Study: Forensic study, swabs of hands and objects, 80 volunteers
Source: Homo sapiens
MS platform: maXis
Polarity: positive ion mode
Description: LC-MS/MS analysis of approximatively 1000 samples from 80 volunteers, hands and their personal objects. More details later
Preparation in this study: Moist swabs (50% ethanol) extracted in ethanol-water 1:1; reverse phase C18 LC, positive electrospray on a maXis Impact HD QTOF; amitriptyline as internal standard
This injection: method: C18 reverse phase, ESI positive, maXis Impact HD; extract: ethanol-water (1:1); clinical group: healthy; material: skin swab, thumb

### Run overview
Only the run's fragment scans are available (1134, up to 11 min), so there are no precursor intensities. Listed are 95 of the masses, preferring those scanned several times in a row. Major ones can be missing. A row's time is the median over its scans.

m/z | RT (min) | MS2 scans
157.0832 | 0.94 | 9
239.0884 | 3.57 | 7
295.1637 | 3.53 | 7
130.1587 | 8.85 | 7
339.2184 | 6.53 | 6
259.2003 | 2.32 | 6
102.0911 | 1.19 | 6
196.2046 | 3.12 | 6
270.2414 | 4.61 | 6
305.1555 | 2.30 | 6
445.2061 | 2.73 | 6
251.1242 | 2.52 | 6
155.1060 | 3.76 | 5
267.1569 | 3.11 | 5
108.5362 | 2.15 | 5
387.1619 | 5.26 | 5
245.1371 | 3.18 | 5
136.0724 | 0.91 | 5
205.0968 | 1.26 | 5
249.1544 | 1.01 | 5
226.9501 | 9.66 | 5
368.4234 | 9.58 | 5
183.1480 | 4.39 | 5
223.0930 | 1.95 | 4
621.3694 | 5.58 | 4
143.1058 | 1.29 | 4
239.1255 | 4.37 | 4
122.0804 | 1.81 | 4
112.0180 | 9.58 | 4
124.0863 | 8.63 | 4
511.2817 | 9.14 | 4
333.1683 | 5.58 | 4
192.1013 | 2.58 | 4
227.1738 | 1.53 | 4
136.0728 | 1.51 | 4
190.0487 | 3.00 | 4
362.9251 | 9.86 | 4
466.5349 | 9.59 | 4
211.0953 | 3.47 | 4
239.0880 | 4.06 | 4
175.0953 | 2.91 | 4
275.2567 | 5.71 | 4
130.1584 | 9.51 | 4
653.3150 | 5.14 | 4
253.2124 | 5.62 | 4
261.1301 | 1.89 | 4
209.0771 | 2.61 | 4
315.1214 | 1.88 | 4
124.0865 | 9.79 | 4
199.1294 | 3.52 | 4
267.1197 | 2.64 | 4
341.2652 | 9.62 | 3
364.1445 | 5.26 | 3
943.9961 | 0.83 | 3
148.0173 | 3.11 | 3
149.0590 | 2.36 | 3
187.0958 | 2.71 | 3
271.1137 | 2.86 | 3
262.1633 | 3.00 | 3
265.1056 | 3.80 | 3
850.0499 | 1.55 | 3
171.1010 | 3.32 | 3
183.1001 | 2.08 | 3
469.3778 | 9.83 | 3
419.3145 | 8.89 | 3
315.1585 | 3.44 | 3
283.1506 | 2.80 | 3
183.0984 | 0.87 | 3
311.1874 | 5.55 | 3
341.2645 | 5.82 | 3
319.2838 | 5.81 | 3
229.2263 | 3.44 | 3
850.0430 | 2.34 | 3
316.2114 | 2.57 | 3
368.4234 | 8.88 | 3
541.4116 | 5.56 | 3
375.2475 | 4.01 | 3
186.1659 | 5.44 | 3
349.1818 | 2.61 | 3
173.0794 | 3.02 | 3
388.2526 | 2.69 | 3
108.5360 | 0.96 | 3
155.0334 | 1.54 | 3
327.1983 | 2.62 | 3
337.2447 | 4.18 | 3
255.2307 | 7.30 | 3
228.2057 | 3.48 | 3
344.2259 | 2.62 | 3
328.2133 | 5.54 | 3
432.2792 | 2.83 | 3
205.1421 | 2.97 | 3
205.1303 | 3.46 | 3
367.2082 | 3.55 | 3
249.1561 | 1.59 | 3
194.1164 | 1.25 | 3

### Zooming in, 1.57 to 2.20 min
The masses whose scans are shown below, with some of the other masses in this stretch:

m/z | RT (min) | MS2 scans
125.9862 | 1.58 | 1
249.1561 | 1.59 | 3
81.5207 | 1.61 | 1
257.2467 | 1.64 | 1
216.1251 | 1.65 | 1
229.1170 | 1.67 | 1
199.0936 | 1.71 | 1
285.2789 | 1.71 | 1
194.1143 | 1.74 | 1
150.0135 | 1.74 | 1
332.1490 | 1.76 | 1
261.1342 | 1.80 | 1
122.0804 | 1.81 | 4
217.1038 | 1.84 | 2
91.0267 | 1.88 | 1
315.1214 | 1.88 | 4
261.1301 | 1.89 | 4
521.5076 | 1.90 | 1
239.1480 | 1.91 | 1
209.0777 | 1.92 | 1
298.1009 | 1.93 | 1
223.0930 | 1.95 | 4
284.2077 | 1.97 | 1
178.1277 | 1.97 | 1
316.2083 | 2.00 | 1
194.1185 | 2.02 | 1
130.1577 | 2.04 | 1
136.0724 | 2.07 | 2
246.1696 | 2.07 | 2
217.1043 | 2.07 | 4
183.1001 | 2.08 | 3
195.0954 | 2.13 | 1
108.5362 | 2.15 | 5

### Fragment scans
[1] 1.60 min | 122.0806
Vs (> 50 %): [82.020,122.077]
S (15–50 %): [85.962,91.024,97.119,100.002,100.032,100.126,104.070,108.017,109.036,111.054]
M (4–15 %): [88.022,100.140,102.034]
Neutral losses: H2O to 104.070. Low-mass fragments fit 104.070 C4H10NO2+.

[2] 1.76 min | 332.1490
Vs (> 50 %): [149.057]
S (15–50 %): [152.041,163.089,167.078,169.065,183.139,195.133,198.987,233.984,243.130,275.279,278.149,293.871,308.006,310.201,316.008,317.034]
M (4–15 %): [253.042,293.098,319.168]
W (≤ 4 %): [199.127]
Tentative composition C18H22NO5+. This scan alone may not settle the call. Much of the strong signal is not assigned to this ion.

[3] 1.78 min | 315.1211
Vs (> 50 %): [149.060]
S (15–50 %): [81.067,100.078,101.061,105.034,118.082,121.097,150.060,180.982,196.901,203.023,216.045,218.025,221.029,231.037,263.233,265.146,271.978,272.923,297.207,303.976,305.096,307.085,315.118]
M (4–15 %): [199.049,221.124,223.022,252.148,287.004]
Tentative composition C18H19O5+. Much of the strong signal is not assigned to this ion.

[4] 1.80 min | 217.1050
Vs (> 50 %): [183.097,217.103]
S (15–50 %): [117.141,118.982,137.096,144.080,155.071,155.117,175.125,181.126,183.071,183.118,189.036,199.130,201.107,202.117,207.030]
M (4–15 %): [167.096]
Neutral losses: H2S to 183.118.

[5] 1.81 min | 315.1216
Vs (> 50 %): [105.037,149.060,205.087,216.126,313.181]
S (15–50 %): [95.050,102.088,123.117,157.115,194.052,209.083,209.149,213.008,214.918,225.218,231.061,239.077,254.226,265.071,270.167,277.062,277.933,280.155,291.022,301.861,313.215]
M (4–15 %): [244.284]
Tentative composition C18H19O5+. Much of the strong signal is not assigned to this ion.

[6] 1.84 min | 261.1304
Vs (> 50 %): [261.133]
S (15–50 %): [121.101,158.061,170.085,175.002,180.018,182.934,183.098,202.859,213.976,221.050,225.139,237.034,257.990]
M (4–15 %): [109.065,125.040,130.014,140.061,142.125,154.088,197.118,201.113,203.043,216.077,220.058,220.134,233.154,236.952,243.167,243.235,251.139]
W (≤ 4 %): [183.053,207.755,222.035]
Low-mass fragments fit 121.101 C9H13+, 109.065 C7H9O+.

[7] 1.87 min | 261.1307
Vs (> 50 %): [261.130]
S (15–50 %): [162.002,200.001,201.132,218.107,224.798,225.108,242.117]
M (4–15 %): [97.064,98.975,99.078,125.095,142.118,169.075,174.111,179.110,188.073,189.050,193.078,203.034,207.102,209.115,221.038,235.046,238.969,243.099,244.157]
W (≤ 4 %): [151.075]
Tentative composition C10H22NaO6+. Another ion of the same compound would help confirm this. Much of the strong signal is not assigned to this ion.

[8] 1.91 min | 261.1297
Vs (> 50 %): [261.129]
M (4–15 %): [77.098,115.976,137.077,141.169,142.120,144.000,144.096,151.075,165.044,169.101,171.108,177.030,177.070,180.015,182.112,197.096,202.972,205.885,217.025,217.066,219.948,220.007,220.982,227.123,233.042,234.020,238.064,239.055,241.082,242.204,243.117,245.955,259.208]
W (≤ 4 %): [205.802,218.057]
Ion formula C10H22NaO6+; adduct and structure open. Another ion of the same compound would help confirm this.

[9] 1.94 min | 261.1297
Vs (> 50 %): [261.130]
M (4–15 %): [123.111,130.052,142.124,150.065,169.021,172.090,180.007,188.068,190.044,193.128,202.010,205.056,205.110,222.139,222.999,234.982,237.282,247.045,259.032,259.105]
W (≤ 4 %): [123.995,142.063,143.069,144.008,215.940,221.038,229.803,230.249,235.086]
Tentative composition C10H22NaO6+. Another ion of the same compound would help confirm this.

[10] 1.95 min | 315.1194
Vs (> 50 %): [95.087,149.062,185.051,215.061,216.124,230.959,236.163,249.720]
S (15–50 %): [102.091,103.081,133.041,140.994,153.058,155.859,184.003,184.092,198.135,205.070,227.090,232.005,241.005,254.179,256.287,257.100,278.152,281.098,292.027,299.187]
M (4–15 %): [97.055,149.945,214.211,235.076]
Tentative composition C18H19O5+. This scan alone may not settle the call. Much of the strong signal is not assigned to this ion.

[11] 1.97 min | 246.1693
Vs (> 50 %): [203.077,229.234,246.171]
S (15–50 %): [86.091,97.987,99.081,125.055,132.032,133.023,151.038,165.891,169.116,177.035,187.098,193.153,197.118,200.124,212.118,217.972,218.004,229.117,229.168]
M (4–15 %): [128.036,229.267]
Tentative composition C12H24NO4+. This scan alone may not settle the call. Much of the strong signal is not assigned to this ion.

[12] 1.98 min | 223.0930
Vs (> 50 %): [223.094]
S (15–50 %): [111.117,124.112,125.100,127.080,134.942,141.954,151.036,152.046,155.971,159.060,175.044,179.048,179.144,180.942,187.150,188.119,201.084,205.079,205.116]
Tentative composition C10H16NaO4+. Another ion of the same compound would help confirm this. Much of the strong signal is not assigned to this ion.

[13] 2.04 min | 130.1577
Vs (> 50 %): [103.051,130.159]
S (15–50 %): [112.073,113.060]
Tentative composition C8H20N+. This scan alone may not settle the call. Much of the strong signal is not assigned to this ion.

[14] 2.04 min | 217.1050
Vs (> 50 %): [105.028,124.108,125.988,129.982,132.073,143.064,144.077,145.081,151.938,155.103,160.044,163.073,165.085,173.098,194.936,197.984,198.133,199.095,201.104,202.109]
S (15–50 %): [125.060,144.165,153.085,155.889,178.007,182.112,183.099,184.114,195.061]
Neutral losses: H2O to 199.095, 3 H2O to 163.073.

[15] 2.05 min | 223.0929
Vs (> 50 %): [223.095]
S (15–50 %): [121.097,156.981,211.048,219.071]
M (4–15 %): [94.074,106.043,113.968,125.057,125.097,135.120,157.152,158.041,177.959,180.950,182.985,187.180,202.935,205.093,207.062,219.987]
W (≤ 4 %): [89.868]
Tentative composition C10H16NaO4+. Another ion of the same compound would help confirm this.

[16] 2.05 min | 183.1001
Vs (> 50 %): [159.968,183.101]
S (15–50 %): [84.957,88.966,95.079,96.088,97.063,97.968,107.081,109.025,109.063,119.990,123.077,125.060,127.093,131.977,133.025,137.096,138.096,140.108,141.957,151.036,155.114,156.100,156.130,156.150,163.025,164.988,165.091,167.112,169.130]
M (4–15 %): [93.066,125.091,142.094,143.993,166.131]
Tentative composition C10H15O3+. This scan alone may not settle the call. Much of the strong signal is not assigned to this ion.

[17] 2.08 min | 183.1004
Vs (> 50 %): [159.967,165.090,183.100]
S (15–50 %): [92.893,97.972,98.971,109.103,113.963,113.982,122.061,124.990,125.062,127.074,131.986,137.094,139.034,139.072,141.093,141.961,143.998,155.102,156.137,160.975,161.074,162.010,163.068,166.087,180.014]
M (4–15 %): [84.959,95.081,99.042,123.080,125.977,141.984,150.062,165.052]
Tentative composition C10H15O3+. Much of the strong signal is not assigned to this ion.

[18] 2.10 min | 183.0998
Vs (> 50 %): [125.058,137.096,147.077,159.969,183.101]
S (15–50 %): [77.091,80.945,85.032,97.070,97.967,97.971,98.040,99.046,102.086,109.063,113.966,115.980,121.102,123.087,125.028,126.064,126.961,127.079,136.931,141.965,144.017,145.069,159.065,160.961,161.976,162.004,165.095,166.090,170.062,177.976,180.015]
Ion formula C10H15O3+; adduct and structure open. This scan alone may not settle the call. Much of the strong signal is not assigned to this ion.

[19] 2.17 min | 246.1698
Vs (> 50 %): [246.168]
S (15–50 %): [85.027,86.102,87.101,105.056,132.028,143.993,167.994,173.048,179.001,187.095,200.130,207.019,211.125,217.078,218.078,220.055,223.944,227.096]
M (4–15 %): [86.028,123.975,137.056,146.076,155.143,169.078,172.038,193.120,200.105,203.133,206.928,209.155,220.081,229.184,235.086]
Tentative composition C12H24NO4+. Much of the strong signal is not assigned to this ion.

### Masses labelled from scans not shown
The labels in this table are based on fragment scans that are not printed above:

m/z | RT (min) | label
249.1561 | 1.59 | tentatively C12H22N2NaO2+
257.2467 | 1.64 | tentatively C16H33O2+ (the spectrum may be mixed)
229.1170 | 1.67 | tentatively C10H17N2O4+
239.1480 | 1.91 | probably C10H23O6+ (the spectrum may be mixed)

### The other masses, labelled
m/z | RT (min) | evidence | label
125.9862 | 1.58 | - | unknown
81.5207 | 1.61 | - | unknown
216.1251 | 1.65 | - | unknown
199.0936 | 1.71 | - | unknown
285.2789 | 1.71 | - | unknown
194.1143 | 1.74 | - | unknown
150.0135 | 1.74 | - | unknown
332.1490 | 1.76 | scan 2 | tentatively C18H22NO5+ (the spectrum may be mixed)
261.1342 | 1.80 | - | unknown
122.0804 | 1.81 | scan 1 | unknown
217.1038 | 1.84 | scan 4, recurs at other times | unknown (perhaps background, or a peak's tail)
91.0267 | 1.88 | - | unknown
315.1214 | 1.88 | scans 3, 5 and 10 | tentatively C18H19O5+ (the spectrum may be mixed)
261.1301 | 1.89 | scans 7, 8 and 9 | tentatively C10H22NaO6+ (the spectrum may be mixed)
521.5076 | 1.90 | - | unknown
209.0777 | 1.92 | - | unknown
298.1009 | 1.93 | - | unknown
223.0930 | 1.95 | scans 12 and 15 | tentatively C10H16NaO4+ (the spectrum may be mixed)
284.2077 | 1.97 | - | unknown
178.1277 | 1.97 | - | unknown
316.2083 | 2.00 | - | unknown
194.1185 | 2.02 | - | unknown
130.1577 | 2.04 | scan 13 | tentatively C8H20N+ (the spectrum may be mixed)
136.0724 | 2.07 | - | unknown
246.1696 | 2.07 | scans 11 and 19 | tentatively C12H24NO4+ (the spectrum may be mixed)
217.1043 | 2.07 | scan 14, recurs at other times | unknown (perhaps background, or a peak's tail)
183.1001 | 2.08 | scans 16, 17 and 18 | tentatively C10H15O3+ (the spectrum may be mixed)
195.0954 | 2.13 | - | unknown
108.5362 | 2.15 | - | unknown